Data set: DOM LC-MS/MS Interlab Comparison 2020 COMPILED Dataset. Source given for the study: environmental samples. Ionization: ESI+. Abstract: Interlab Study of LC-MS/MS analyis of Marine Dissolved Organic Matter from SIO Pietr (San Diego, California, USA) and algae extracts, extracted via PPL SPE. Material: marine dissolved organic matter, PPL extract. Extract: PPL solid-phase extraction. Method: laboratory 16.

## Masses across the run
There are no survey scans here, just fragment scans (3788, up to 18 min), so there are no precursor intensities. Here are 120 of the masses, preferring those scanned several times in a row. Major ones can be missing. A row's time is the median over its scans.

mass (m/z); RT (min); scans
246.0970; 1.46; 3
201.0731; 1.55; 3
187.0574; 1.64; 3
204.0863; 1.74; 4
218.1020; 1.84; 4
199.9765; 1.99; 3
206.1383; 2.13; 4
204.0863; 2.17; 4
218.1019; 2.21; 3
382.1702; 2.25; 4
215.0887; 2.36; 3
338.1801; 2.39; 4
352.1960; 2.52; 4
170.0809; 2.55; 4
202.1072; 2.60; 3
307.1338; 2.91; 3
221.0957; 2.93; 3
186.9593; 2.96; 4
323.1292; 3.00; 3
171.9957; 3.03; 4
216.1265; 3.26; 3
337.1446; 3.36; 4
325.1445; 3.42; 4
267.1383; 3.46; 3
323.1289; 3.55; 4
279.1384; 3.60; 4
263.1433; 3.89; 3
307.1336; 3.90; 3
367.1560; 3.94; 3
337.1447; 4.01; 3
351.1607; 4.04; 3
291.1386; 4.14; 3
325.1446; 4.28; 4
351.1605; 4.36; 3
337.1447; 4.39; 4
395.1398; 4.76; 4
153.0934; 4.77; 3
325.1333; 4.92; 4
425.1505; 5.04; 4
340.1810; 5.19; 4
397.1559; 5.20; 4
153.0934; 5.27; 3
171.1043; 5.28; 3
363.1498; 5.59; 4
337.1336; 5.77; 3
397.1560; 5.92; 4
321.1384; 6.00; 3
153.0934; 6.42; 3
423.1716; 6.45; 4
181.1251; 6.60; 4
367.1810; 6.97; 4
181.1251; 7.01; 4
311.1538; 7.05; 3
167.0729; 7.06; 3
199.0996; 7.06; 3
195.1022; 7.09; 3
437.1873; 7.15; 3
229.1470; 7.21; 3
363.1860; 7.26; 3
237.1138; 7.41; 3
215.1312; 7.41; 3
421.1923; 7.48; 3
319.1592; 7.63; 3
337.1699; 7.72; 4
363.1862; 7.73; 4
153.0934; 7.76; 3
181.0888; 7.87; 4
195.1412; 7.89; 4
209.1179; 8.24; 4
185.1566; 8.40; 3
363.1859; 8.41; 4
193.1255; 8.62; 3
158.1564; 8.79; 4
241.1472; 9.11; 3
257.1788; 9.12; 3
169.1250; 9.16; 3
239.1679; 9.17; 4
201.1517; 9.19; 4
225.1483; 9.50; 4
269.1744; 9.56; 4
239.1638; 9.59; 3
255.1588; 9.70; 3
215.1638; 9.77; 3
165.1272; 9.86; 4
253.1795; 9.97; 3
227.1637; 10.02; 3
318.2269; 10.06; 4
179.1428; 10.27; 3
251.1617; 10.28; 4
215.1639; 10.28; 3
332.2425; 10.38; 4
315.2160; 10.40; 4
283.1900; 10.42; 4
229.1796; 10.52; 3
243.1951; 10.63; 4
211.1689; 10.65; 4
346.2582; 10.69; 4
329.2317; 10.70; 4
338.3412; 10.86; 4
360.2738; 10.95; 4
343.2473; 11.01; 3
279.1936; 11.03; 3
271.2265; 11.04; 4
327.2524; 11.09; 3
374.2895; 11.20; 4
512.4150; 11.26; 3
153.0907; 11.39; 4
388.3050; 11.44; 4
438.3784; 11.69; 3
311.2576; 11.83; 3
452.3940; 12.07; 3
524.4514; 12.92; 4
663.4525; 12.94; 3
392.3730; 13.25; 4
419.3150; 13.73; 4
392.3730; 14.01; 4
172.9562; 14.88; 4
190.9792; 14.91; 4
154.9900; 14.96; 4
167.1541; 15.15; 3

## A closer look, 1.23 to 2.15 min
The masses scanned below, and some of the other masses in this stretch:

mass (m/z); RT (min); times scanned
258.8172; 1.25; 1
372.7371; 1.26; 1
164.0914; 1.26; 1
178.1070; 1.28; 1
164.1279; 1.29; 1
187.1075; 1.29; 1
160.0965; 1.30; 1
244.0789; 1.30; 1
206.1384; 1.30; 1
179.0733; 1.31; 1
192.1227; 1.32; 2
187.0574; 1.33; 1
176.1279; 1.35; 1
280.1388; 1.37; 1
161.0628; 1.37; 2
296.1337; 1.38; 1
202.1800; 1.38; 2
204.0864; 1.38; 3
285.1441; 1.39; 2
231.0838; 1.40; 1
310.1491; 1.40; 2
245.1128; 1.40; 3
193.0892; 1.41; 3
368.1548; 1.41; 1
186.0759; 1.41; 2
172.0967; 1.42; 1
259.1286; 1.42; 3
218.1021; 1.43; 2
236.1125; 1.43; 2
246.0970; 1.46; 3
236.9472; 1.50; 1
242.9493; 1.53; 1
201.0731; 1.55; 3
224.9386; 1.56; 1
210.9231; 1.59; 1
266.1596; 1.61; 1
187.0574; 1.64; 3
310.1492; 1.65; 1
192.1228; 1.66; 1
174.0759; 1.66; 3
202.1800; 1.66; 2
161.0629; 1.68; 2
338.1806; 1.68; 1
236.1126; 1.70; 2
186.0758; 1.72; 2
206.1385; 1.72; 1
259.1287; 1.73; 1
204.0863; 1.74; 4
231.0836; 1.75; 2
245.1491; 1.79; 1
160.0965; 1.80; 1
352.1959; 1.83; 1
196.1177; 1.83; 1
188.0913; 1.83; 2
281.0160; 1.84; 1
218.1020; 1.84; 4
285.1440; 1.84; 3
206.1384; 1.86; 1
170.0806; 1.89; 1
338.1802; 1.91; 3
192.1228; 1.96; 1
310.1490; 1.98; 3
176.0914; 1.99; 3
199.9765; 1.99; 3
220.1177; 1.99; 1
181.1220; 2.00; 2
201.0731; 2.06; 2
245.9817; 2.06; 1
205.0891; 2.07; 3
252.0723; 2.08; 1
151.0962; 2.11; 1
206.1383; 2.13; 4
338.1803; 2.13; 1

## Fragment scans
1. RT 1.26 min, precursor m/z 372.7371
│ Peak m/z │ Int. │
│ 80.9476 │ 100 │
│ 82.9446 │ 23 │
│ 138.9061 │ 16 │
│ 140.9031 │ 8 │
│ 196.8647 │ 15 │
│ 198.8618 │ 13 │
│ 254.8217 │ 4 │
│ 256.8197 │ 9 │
Likely inorganic or metal-containing ion. (p = 0.80)

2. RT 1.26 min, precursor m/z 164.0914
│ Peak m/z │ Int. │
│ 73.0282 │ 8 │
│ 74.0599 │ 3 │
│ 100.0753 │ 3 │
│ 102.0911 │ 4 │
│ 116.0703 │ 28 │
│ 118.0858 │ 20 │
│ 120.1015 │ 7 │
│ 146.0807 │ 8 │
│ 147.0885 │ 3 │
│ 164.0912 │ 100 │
The ion is C6H14NO4+. (p = 1.00). Class: Carboxylic acids and derivatives.
Structure candidates for C6H13NO4 [M+H]+, most likely first:
- Bicine, O=C(O)CN(CCO)CCO (0.38)
- CC[N+]([O-])(CCO)CC(=O)O (in silico) (0.08)
- other (0.54)
Peaks:
- m/z 164.0912 precursor
- m/z 146.0807 C6H12NO3+ loss of H2O
- m/z 120.1015 C5H14NO2+ loss of CO2
- m/z 118.0858 C5H12NO2+ loss of CH2O2
- m/z 116.0703 C5H10NO2+ loss of CH4O2
- m/z 102.0911 C5H12NO+ loss of CH2O3
- m/z 100.0753 C5H10NO+ loss of CH2O2 + H2O
- m/z 74.0599 C3H8NO+ loss of C3H6O3
- m/z 73.0282 C3H5O2+ loss of C3H9NO2

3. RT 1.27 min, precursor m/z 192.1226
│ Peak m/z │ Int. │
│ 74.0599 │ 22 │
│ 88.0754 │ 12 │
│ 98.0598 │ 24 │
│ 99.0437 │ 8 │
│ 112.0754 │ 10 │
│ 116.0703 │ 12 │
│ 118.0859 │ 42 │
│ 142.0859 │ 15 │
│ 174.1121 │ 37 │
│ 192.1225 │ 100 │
Likely formula C8H17NO4 ([M+H]+, ion C8H18NO4+). (p = 0.92).
Peaks:
- m/z 192.1225 precursor
- m/z 174.1121 C8H16NO3+ loss of H2O
- m/z 142.0859 C7H12NO2+
- m/z 118.0859 C5H12NO2+ loss of C3H6O2
- m/z 116.0703 C5H10NO2+ loss of C3H8O2
- m/z 112.0754 C6H10NO+
- m/z 99.0437 C5H7O2+
- m/z 98.0598 C5H8NO+
- m/z 88.0754 C4H10NO+
- m/z 74.0599 C3H8NO+

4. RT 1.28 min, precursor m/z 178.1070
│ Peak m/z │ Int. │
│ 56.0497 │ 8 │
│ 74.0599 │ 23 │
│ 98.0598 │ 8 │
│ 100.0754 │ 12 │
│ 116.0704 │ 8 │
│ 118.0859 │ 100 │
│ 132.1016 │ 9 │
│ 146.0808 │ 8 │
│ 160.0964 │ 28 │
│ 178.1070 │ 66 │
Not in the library, but it fragments like Bicine (O=C(O)CN(CCO)CCO) offset by +14.0157 = +CH2. So [M+H]+ of C7H15NO4. Most simply one more CH2 (methylated form or homolog), position undetermined. Treat the relationship as a lead only.
Peaks:
- m/z 178.1070 precursor
- m/z 160.0964 C7H14NO3+ loss of H2O
- m/z 146.0808 C6H12NO3+ loss of CH4O
- m/z 132.1016 C6H14NO2+ loss of CH2O2
- m/z 118.0859 C5H12NO2+ loss of C2H4O2
- m/z 116.0704 C5H10NO2+ loss of C2H6O2
- m/z 100.0754 C5H10NO+ loss of C2H6O3
- m/z 74.0599 C3H8NO+
- m/z 56.0497 C3H6N+

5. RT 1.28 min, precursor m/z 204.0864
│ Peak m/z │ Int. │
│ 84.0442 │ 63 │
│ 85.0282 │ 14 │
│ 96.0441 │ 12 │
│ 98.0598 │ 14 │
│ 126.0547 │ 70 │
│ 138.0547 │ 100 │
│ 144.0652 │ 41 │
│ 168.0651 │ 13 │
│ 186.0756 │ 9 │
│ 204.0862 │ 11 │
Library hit: N-acetylglucosamine; C8H15NO6; [M+H-H2O]+; OCC1OC(O)C(N=C(C)O)C(O)C1O. The spectrum does not separate it from N-Acetyl-D-Mannosamine (CC(=O)NC(C=O)C(O)C(O)C(O)CO). Class: Organic oxygen compounds > Organooxygen compounds.
Peaks:
- m/z 204.0862 precursor
- m/z 186.0756 C8H12NO4+ loss of H2O
- m/z 168.0651 C8H10NO3+ loss of 2 H2O
- m/z 144.0652 C6H10NO3+ loss of C2H4O2
- m/z 138.0547 C7H8NO2+
- m/z 126.0547 C6H8NO2+ loss of C2H6O3
- m/z 98.0598 C5H8NO+
- m/z 96.0441 C5H6NO+
- m/z 84.0442 C4H6NO+

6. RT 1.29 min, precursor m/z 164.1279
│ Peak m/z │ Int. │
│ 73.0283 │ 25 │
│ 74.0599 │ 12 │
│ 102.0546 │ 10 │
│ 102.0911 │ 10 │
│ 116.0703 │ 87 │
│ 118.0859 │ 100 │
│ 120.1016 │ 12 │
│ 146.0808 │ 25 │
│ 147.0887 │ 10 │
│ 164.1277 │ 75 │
The ion is C7H18NO3+. (p = 1.00).
Structure candidates for C7H18NO3 [M]+, most likely first:
- tris(2-hydroxyethyl)-methylazanium, C[N+](CCO)(CCO)CCO (0.52)
- other (0.48)
Peaks:
- m/z 164.1277 precursor
- m/z 120.1016 C5H14NO2+ loss of C2H4O
- m/z 118.0859 C5H12NO2+ loss of C2H6O
- m/z 116.0703 C5H10NO2+
- m/z 102.0911 C5H12NO+ loss of C2H6O2
- m/z 102.0546 C4H8NO2+
- m/z 74.0599 C3H8NO+ loss of C4H10O2
- m/z 73.0283 C3H5O2+

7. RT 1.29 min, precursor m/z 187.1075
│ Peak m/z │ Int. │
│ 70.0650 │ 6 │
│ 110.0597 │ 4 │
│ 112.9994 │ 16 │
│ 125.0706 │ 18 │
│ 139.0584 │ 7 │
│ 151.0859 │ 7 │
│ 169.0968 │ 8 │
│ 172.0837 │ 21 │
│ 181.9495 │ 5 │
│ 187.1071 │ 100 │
Tentative composition C8H15N2O3+. (p = 0.72).
Peaks:
- m/z 187.1071 precursor
- m/z 169.0968 C8H13N2O2+ loss of H2O
- m/z 151.0859 C8H11N2O+ loss of 2 H2O
- m/z 125.0706 C6H9N2O+ loss of C2H6O2
- m/z 110.0597 C6H8NO+ loss of C2H7NO2
- m/z 70.0650 C4H8N+

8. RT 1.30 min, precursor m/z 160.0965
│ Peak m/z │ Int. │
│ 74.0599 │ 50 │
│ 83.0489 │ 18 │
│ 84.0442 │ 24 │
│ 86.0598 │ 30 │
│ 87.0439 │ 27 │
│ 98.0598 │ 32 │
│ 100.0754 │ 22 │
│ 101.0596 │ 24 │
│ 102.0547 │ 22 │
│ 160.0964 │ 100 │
Elutes with scan 4, and the two masses fit one molecule, C7H15NO4, as [M+H]+ there and [M+H-H2O]+ here. That would make the ion C7H14NO3+.
Peaks:
- m/z 160.0964 precursor
- m/z 102.0547 C4H8NO2+ loss of C3H6O
- m/z 101.0596 C5H9O2+ loss of C2H5NO
- m/z 100.0754 C5H10NO+ loss of C2H4O2
- m/z 98.0598 C5H8NO+ loss of C2H6O2
- m/z 87.0439 C4H7O2+ loss of C3H7NO
- m/z 86.0598 C4H8NO+ loss of C3H6O2
- m/z 84.0442 C4H6NO+ loss of C3H8O2
- m/z 83.0489 C5H7O+ loss of C2H7NO2
- m/z 74.0599 C3H8NO+ loss of C4H6O2

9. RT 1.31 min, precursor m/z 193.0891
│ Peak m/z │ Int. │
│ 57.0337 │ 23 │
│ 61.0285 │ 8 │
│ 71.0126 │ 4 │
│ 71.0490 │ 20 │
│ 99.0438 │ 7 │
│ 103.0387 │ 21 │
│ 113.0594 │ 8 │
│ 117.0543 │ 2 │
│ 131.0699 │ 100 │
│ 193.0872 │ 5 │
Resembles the [M+H]+ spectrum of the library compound (C[S+](C)CCC(O)CC(=O)[O-], m/z 179.0736); the precursor differs by +CH2. So [M+H]+ of C8H16O3S. Likely change: one more CH2 (methylated form or homolog). The formula is firmer than the structure.
Peaks:
- m/z 193.0872 precursor
- m/z 131.0699 C6H11O3+ loss of C2H6S
- m/z 117.0543 C5H9O3+ loss of C3H8S
- m/z 113.0594 C6H9O2+
- m/z 103.0387 C4H7O3+ loss of C4H10S
- m/z 99.0438 C5H7O2+
- m/z 71.0490 C4H7O+
- m/z 71.0126 C3H3O2+
- m/z 61.0285 C2H5O2+
- m/z 57.0337 C3H5O+

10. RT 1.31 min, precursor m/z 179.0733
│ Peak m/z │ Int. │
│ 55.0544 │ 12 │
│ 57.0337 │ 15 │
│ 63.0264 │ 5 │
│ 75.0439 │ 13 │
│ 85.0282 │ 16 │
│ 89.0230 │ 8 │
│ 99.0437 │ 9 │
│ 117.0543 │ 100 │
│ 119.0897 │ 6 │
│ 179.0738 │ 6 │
[M+H]+ of C7H14O3S; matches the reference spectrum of C[S+](C)CCC(O)CC(=O)[O-].
Peaks:
- m/z 179.0738 precursor
- m/z 117.0543 C5H9O3+ loss of C2H6S
- m/z 99.0437 C5H7O2+
- m/z 89.0230 C3H5O3+ loss of C4H10S
- m/z 75.0439 C3H7O2+
- m/z 63.0264 C2H7S+
- m/z 57.0337 C3H5O+
- m/z 55.0544 C4H7+

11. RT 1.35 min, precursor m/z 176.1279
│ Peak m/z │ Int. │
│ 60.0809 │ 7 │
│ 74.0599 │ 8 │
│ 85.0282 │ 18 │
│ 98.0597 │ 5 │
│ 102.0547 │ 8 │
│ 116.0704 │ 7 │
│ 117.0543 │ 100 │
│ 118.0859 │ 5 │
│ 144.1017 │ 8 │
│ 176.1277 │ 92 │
The ion is C8H18NO3+. (p = 1.00).
Structure candidates for C8H18NO3 [M]+, most likely first:
- [(2R)-2-hydroxy-4-methoxy-4-oxobutyl]-trimethylazanium, COC(=O)CC(O)C[N+](C)(C)C (0.47)
- other (0.53)
Peaks:
- m/z 176.1277 precursor
- m/z 144.1017 C7H14NO2+ loss of CH4O
- m/z 118.0859 C5H12NO2+ loss of C3H6O
- m/z 117.0543 C5H9O3+ loss of C3H9N
- m/z 116.0704 C5H10NO2+ loss of C3H8O
- m/z 102.0547 C4H8NO2+ loss of C4H10O
- m/z 98.0597 C5H8NO+
- m/z 85.0282 C4H5O2+
- m/z 74.0599 C3H8NO+
- m/z 60.0809 C3H10N+

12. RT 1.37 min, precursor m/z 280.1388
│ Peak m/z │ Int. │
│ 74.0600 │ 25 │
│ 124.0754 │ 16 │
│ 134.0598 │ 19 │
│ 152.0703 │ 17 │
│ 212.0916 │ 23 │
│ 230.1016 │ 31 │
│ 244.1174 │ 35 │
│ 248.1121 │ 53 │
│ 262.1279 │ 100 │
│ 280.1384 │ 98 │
Likely formula C11H21NO7 ([M+H]+, ion C11H22NO7+). (p = 0.83).
Peaks:
- m/z 280.1384 precursor
- m/z 262.1279 C11H20NO6+ loss of H2O
- m/z 248.1121 C10H18NO6+ loss of CH4O
- m/z 244.1174 C11H18NO5+ loss of 2 H2O
- m/z 230.1016 C10H16NO5+
- m/z 212.0916 C10H14NO4+
- m/z 152.0703 C8H10NO2+
- m/z 134.0598 C8H8NO+
- m/z 124.0754 C7H10NO+
- m/z 74.0600 C3H8NO+

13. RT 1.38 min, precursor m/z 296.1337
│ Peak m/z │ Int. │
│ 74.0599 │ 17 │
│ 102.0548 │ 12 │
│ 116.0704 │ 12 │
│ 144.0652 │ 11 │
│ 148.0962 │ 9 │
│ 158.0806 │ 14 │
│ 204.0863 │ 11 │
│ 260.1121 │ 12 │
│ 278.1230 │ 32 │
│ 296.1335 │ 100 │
Likely formula C11H21NO8 ([M+H]+, ion C11H22NO8+). (p = 0.86).
Peaks:
- m/z 296.1335 precursor
- m/z 278.1230 C11H20NO7+ loss of H2O
- m/z 260.1121 C11H18NO6+ loss of 2 H2O
- m/z 204.0863 C8H14NO5+ loss of C3H8O3
- m/z 158.0806 C7H12NO3+
- m/z 148.0962 C6H14NO3+
- m/z 144.0652 C6H10NO3+
- m/z 116.0704 C5H10NO2+
- m/z 102.0548 C4H8NO2+
- m/z 74.0599 C3H8NO+

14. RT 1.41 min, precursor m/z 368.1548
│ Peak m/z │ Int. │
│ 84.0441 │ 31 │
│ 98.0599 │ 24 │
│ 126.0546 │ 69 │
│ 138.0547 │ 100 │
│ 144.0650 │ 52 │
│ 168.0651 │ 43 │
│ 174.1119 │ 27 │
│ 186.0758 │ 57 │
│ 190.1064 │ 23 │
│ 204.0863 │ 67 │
Likely formula C14H25NO10 ([M+H]+, ion C14H26NO10+). (p = 0.94).
Peaks:
- m/z 204.0863 C8H14NO5+
- m/z 190.1064 C8H16NO4+
- m/z 186.0758 C8H12NO4+
- m/z 174.1119 C8H16NO3+
- m/z 168.0651 C8H10NO3+
- m/z 144.0650 C6H10NO3+
- m/z 138.0547 C7H8NO2+
- m/z 126.0546 C6H8NO2+
- m/z 98.0599 C5H8NO+
- m/z 84.0441 C4H6NO+

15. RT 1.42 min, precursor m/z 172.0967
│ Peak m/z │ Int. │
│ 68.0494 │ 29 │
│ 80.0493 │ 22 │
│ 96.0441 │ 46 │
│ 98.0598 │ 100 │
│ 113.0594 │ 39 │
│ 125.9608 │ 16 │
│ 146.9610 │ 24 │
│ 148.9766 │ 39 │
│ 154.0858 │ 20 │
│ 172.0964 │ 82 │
The ion is C8H14NO3+. (p = 0.98).
Peaks:
- m/z 172.0964 precursor
- m/z 154.0858 C8H12NO2+ loss of H2O
- m/z 113.0594 C6H9O2+ loss of C2H5NO
- m/z 98.0598 C5H8NO+ loss of C3H6O2
- m/z 96.0441 C5H6NO+ loss of C3H8O2
- m/z 80.0493 C5H6N+ loss of C3H8O3
- m/z 68.0494 C4H6N+

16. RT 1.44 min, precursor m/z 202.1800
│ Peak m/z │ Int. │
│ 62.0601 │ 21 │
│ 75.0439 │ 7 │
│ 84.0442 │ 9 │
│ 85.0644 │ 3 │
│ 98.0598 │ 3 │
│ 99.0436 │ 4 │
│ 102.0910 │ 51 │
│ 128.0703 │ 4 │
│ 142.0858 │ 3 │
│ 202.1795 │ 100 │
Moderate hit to 4-Hydroxy-1-(2-hydroxyethyl)-2,2,6,6-tetramethylpiperidine, CC1(C)CC(O)CC(C)(C)N1CCO; C11H23NO2 as [M+H]+. The formula is firmer than the structure.
Peaks:
- m/z 202.1795 precursor
- m/z 102.0910 C5H12NO+
- m/z 85.0644 C5H9O+
- m/z 62.0601 C2H8NO+

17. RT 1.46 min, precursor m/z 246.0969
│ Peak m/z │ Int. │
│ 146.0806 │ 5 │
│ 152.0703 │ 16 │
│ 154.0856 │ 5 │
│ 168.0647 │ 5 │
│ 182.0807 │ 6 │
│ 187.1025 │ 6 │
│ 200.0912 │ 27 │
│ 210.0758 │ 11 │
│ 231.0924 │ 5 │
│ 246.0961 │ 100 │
Likely formula C10H15NO6 ([M+H]+, ion C10H16NO6+). (p = 0.80).
Peaks:
- m/z 246.0961 precursor
- m/z 210.0758 C10H12NO4+ loss of 2 H2O
- m/z 200.0912 C9H14NO4+ loss of CH2O2
- m/z 182.0807 C9H12NO3+ loss of CH2O2 + H2O
- m/z 168.0647 C8H10NO3+ loss of C2H6O3
- m/z 154.0856 C8H12NO2+ loss of C2H4O4
- m/z 152.0703 C8H10NO2+ loss of C2H6O4
- m/z 146.0806 C6H12NO3+

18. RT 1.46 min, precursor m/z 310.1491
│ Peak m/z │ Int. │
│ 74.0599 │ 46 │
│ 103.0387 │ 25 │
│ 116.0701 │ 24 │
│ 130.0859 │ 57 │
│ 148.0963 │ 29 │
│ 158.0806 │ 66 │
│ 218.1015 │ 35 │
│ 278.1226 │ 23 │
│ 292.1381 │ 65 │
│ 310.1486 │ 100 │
The ion is C12H24NO8+. (p = 1.00).
Peaks:
- m/z 310.1486 precursor
- m/z 292.1381 C12H22NO7+ loss of H2O
- m/z 278.1226 C11H20NO7+ loss of CH4O
- m/z 218.1015 C9H16NO5+ loss of C3H8O3
- m/z 158.0806 C7H12NO3+
- m/z 148.0963 C6H14NO3+
- m/z 130.0859 C6H12NO2+
- m/z 116.0701 C5H10NO2+
- m/z 103.0387 C4H7O3+
- m/z 74.0599 C3H8NO+

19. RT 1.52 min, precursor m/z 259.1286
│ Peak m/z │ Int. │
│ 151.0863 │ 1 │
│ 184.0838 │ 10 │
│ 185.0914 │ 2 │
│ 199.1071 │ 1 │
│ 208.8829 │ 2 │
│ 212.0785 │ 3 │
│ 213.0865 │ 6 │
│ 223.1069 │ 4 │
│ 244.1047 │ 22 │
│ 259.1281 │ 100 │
Likely formula C11H18N2O5 ([M+H]+, ion C11H19N2O5+). (p = 0.97).
Structure candidates for C11H18N2O5 [M+H]+, most likely first:
- aplysiapalythine C, CN=C1CC(O)(CO)CC(NCC(=O)O)=C1OC (0.29)
- COC1=C(NC=C(O)CO)CC(O)(CO)CC1=N (in silico) (0.06)
- other (0.65)
Peaks:
- m/z 259.1281 precursor
- m/z 244.1047 C10H16N2O5+•
- m/z 223.1069 C11H15N2O3+ loss of 2 H2O
- m/z 213.0865 C9H13N2O4+ loss of C2H6O
- m/z 212.0785 C9H12N2O4+•
- m/z 199.1071 C9H15N2O3+ loss of C2H4O2
- m/z 185.0914 C8H13N2O3+ loss of C3H6O2
- m/z 184.0838 C8H12N2O3+•
- m/z 151.0863 C8H11N2O+

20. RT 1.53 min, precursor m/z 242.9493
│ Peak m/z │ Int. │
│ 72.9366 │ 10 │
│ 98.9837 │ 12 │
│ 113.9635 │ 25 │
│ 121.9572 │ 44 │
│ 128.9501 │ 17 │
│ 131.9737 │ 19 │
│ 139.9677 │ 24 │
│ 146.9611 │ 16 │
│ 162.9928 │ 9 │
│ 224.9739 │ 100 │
Likely inorganic or metal-containing ion. (p = 0.65)

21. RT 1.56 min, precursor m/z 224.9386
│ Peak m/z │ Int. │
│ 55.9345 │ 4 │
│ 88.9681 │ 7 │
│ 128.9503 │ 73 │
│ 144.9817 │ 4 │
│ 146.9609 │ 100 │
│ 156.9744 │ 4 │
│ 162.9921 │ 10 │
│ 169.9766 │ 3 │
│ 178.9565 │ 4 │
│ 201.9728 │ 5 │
Likely inorganic or metal-containing ion. (p = 0.80)

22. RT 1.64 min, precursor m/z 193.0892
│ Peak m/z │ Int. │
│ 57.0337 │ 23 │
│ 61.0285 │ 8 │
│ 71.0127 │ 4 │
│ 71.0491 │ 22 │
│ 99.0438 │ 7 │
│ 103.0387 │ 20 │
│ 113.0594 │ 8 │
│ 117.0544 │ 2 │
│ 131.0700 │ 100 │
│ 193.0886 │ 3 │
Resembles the [M+H]+ spectrum of a known compound (C[S+](C)CCC(O)CC(=O)[O-], m/z 179.0736); the precursor differs by +CH2. Ion C8H17O3S+, neutral C8H16O3S. Probably one more CH2 (methylated form or homolog); the site is not known. The scaffold is a hypothesis.
Peaks:
- m/z 193.0886 precursor
- m/z 131.0700 C6H11O3+ loss of C2H6S
- m/z 117.0544 C5H9O3+ loss of C3H8S
- m/z 113.0594 C6H9O2+
- m/z 103.0387 C4H7O3+ loss of C4H10S
- m/z 99.0438 C5H7O2+
- m/z 71.0491 C4H7O+
- m/z 71.0127 C3H3O2+
- m/z 61.0285 C2H5O2+
- m/z 57.0337 C3H5O+

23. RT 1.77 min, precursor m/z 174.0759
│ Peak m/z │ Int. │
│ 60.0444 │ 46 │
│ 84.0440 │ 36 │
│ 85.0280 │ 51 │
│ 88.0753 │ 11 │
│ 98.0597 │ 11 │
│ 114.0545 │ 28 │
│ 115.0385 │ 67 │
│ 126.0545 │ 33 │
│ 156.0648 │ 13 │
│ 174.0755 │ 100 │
The ion is C7H12NO4+. (p = 1.00).
Peaks:
- m/z 174.0755 precursor
- m/z 156.0648 C7H10NO3+ loss of H2O
- m/z 126.0545 C6H8NO2+ loss of CH4O2
- m/z 115.0385 C5H7O3+ loss of C2H5NO
- m/z 114.0545 C5H8NO2+ loss of C2H4O2
- m/z 98.0597 C5H8NO+ loss of C2H4O3
- m/z 88.0753 C4H10NO+ loss of C3H2O3
- m/z 85.0280 C4H5O2+ loss of C3H7NO2
- m/z 84.0440 C4H6NO+ loss of C3H6O3
- m/z 60.0444 C2H6NO+

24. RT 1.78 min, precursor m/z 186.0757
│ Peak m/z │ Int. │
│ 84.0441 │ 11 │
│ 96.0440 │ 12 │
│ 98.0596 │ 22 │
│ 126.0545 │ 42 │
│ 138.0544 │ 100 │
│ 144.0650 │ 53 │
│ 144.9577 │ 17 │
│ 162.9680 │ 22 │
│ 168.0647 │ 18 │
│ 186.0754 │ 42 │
The ion is C8H12NO4+. May be an in-source fragment. (p = 1.00).
Peaks:
- m/z 186.0754 precursor
- m/z 168.0647 C8H10NO3+ loss of H2O
- m/z 144.0650 C6H10NO3+ loss of C2H2O
- m/z 138.0544 C7H8NO2+ loss of CH4O2
- m/z 126.0545 C6H8NO2+ loss of C2H4O2
- m/z 98.0596 C5H8NO+ loss of C3H4O3
- m/z 96.0440 C5H6NO+ loss of C3H6O3
- m/z 84.0441 C4H6NO+

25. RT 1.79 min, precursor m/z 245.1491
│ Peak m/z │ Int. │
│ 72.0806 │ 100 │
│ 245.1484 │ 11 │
The ion is C11H21N2O4+. (p = 0.98).
Peaks:
- m/z 245.1484 precursor
- m/z 72.0806 C4H10N+

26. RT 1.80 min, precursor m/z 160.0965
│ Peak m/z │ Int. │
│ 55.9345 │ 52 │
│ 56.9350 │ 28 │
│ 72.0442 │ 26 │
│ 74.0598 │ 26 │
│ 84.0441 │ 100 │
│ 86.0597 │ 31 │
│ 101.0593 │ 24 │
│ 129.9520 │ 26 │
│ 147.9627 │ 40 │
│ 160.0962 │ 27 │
The ion is C7H14NO3+. (p = 0.99).
Peaks:
- m/z 160.0962 precursor
- m/z 101.0593 C5H9O2+ loss of C2H5NO
- m/z 86.0597 C4H8NO+ loss of C3H6O2
- m/z 84.0441 C4H6NO+ loss of C3H8O2
- m/z 74.0598 C3H8NO+ loss of C4H6O2
- m/z 72.0442 C3H6NO+ loss of C4H8O2

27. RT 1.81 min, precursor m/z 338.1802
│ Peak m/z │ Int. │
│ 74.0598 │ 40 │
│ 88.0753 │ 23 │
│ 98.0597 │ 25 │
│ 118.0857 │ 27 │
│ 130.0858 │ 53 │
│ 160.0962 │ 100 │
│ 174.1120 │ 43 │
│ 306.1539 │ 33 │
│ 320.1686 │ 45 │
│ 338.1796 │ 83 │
Likely formula C14H27NO8 ([M+H]+, ion C14H28NO8+). (p = 0.94).
Peaks:
- m/z 338.1796 precursor
- m/z 306.1539 C13H24NO7+ loss of CH4O
- m/z 174.1120 C8H16NO3+
- m/z 160.0962 C7H14NO3+
- m/z 130.0858 C6H12NO2+
- m/z 118.0857 C5H12NO2+
- m/z 98.0597 C5H8NO+
- m/z 88.0753 C4H10NO+
- m/z 74.0598 C3H8NO+

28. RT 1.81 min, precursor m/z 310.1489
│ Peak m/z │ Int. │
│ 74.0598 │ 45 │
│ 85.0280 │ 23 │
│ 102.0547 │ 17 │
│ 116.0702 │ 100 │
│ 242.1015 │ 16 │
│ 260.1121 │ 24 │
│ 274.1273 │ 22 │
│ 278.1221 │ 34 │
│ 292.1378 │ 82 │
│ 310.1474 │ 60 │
The ion is C12H24NO8+. (p = 1.00).
Peaks:
- m/z 310.1474 precursor
- m/z 292.1378 C12H22NO7+ loss of H2O
- m/z 278.1221 C11H20NO7+ loss of CH4O
- m/z 274.1273 C12H20NO6+ loss of 2 H2O
- m/z 260.1121 C11H18NO6+
- m/z 242.1015 C11H16NO5+
- m/z 116.0702 C5H10NO2+
- m/z 102.0547 C4H8NO2+
- m/z 85.0280 C4H5O2+
- m/z 74.0598 C3H8NO+

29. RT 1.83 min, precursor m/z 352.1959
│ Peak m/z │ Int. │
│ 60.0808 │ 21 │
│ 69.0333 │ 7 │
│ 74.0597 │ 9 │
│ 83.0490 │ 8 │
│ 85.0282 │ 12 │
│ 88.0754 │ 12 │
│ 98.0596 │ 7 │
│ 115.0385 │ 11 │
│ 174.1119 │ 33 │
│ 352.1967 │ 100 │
The ion is C15H30NO8+. (p = 0.99).
Peaks:
- m/z 352.1967 precursor
- m/z 174.1119 C8H16NO3+
- m/z 115.0385 C5H7O3+
- m/z 98.0596 C5H8NO+
- m/z 88.0754 C4H10NO+
- m/z 85.0282 C4H5O2+
- m/z 83.0490 C5H7O+
- m/z 74.0597 C3H8NO+
- m/z 69.0333 C4H5O+
- m/z 60.0808 C3H10N+

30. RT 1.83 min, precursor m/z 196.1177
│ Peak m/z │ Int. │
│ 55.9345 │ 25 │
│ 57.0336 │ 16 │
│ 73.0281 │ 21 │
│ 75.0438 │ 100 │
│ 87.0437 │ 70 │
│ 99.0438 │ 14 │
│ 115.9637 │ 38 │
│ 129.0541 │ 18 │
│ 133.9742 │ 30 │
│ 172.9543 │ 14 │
Likely formula C7H14O5 ([M+NH4]+, ion C7H18NO5+). (p = 0.96).
Peaks:
- m/z 129.0541 C6H9O3+
- m/z 99.0438 C5H7O2+
- m/z 87.0437 C4H7O2+
- m/z 75.0438 C3H7O2+
- m/z 73.0281 C3H5O2+
- m/z 57.0336 C3H5O+

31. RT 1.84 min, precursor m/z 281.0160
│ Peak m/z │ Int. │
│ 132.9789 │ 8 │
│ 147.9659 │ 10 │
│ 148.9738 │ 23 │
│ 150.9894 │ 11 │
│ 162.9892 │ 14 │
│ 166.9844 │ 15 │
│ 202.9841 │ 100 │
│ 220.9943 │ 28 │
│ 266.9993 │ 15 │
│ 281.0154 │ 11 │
Neutral losses: C2H4O2 to 220.9943, C5H8O4 to 148.9738. No formula scored well. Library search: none.

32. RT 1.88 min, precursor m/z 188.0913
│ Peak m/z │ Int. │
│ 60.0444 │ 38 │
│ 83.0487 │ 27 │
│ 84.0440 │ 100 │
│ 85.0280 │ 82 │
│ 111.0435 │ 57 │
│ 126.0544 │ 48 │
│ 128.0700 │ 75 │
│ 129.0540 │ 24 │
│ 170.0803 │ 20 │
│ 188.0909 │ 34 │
The ion is C8H14NO4+. (p = 1.00). Class: Organooxygen compounds.
Peaks:
- m/z 188.0909 precursor
- m/z 170.0803 C8H12NO3+ loss of H2O
- m/z 129.0540 C6H9O3+ loss of C2H5NO
- m/z 128.0700 C6H10NO2+ loss of C2H4O2
- m/z 126.0544 C6H8NO2+ loss of C2H6O2
- m/z 111.0435 C6H7O2+ loss of C2H7NO2
- m/z 85.0280 C4H5O2+
- m/z 84.0440 C4H6NO+
- m/z 83.0487 C5H7O+
- m/z 60.0444 C2H6NO+

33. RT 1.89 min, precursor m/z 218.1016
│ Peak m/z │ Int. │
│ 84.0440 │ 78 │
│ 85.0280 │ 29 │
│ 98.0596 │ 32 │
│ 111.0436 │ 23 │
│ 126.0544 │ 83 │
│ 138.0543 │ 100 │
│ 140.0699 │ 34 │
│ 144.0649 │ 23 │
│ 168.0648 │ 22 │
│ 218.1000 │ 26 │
The ion is C9H16NO5+. (p = 1.00).
Peaks:
- m/z 218.1000 precursor
- m/z 168.0648 C8H10NO3+
- m/z 144.0649 C6H10NO3+ loss of C3H6O2
- m/z 140.0699 C7H10NO2+ loss of C2H6O3
- m/z 138.0543 C7H8NO2+
- m/z 126.0544 C6H8NO2+ loss of C3H8O3
- m/z 111.0436 C6H7O2+
- m/z 98.0596 C5H8NO+
- m/z 85.0280 C4H5O2+
- m/z 84.0440 C4H6NO+

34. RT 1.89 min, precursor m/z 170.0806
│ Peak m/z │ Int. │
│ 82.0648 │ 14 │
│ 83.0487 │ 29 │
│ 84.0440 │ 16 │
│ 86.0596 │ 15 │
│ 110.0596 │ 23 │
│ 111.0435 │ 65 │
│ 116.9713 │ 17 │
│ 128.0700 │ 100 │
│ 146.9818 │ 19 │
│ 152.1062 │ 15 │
The ion is C8H12NO3+. (p = 1.00).
Peaks:
- m/z 128.0700 C6H10NO2+ loss of C2H2O
- m/z 111.0435 C6H7O2+ loss of C2H5NO
- m/z 110.0596 C6H8NO+ loss of C2H4O2
- m/z 86.0596 C4H8NO+ loss of C4H4O2
- m/z 84.0440 C4H6NO+ loss of C4H6O2
- m/z 83.0487 C5H7O+ loss of C3H5NO2
- m/z 82.0648 C5H8N+ loss of C3H4O3

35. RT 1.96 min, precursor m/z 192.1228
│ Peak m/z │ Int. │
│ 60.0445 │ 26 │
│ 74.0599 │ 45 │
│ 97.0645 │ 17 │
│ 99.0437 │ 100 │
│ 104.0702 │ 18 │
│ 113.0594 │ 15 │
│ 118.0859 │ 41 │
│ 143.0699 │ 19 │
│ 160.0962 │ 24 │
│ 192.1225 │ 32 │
The ion is C8H18NO4+. (p = 1.00).
Peaks:
- m/z 192.1225 precursor
- m/z 160.0962 C7H14NO3+ loss of CH4O
- m/z 143.0699 C7H11O3+
- m/z 118.0859 C5H12NO2+ loss of C3H6O2
- m/z 113.0594 C6H9O2+
- m/z 104.0702 C4H10NO2+ loss of C4H8O2
- m/z 99.0437 C5H7O2+
- m/z 97.0645 C6H9O+
- m/z 74.0599 C3H8NO+
- m/z 60.0445 C2H6NO+

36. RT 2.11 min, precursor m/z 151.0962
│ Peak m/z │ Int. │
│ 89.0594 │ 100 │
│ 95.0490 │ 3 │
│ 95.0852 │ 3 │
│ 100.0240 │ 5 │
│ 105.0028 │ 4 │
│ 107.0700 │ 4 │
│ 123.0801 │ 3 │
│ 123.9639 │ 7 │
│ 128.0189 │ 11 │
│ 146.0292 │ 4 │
Likely formula C6H14O4 ([M+H]+, ion C6H15O4+). (p = 0.98). Class: Organooxygen compounds.
Structure candidates for C6H14O4 [M+H]+, most likely first:
- Triethylene glycol, OCCOCCOCCO (0.53)
- other (0.47)
Peaks:
- m/z 89.0594 C4H9O2+ loss of C2H6O2

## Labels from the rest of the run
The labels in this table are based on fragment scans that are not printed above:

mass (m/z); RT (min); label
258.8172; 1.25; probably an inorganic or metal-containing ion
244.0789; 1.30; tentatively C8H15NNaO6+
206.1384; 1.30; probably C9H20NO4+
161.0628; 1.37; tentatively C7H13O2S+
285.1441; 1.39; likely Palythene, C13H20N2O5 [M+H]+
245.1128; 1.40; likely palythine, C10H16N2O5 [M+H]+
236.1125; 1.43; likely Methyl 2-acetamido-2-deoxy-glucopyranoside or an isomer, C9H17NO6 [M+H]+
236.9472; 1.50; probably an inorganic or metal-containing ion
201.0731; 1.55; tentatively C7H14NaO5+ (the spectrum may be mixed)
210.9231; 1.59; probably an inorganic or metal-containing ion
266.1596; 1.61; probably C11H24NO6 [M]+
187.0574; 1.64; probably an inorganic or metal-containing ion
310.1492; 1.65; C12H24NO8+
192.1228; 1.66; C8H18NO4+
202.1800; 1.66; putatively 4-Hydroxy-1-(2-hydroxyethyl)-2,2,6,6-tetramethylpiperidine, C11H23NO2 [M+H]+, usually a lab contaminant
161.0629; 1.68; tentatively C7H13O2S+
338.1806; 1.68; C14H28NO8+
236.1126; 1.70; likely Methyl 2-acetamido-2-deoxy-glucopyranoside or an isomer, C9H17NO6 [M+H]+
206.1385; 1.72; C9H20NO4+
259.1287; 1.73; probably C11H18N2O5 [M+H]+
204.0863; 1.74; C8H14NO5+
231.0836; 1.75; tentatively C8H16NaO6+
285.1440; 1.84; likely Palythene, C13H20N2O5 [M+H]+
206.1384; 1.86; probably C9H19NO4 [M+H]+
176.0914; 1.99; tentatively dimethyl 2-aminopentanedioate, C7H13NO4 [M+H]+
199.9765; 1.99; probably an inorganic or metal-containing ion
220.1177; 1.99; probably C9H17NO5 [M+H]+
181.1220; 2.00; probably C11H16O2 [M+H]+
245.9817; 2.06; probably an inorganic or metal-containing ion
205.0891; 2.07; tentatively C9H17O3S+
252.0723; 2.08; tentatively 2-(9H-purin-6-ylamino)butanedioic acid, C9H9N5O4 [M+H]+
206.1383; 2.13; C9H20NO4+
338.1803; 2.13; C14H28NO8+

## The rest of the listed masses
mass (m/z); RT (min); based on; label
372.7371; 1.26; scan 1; probably an inorganic or metal-containing ion
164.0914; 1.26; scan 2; C6H14NO4+
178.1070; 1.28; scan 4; probably C7H15NO4 [M+H]+
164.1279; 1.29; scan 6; C7H18NO3+
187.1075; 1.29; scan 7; tentatively C8H15N2O3+
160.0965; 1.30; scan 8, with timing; probably [M+H-H2O]+ of the molecule that gives 178.1070 (C7H15NO4)
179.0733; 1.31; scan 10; putatively C[S+](C)CCC(O)CC(=O)[O-], C7H14O3S [M+H]+
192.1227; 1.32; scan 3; probably C8H17NO4 [M+H]+
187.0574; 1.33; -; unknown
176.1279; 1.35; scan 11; C8H18NO3+
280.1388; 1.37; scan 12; probably C11H21NO7 [M+H]+
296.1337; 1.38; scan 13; probably C11H21NO8 [M+H]+
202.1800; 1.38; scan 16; tentatively 4-Hydroxy-1-(2-hydroxyethyl)-2,2,6,6-tetramethylpiperidine or an isomer, C11H23NO2 [M+H]+, usually a lab contaminant
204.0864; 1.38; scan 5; putatively N-acetylglucosamine or an isomer, C8H15NO6 [M+H-H2O]+
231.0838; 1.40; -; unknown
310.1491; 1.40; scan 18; C12H24NO8+
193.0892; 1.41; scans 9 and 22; probably C8H16O3S [M+H]+
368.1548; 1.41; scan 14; probably C14H25NO10 [M+H]+
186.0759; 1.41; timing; probably [M+H-2H2O]+ of the molecule that gives 204.0864 (putatively N-acetylglucosamine or an isomer)
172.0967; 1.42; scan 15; C8H14NO3+
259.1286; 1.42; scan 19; probably C11H18N2O5 [M+H]+
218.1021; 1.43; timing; probably [M+H-H2O]+ of the molecule that gives 236.1125 (likely Methyl 2-acetamido-2-deoxy-glucopyranoside or an isomer)
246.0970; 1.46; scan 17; probably C10H15NO6 [M+H]+
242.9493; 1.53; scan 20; probably an inorganic or metal-containing ion
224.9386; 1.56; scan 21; probably an inorganic or metal-containing ion
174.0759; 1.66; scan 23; C7H12NO4+
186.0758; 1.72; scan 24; C8H12NO4+
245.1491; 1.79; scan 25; C11H21N2O4+
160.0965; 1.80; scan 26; C7H14NO3+
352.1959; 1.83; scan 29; C15H30NO8+
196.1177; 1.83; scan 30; probably C7H14O5 [M+NH4]+
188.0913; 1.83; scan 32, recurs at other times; C8H14NO4+ (perhaps background, or a peak's tail)
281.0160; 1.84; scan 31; unknown
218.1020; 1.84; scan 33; C9H16NO5+
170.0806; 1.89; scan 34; C8H12NO3+
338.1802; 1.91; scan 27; probably C14H27NO8 [M+H]+
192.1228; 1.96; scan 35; C8H18NO4+
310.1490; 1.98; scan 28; C12H24NO8+
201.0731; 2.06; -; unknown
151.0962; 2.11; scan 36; probably C6H14O4 [M+H]+

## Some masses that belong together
- At 1.28 min, 2 masses probably come from one molecule, C7H15NO4: 178.1070 [M+H]+ and 160.0965 [M+H-H2O]+.
- At 1.38 min, 2 masses probably come from one molecule, putatively N-acetylglucosamine or an isomer (C8H15NO6): 204.0864 [M+H-H2O]+ and 186.0759 [M+H-2H2O]+.
- At 1.43 min, 2 masses probably come from one molecule, likely Methyl 2-acetamido-2-deoxy-glucopyranoside or an isomer (C9H17NO6): 236.1125 [M+H]+ and 218.1021 [M+H-H2O]+.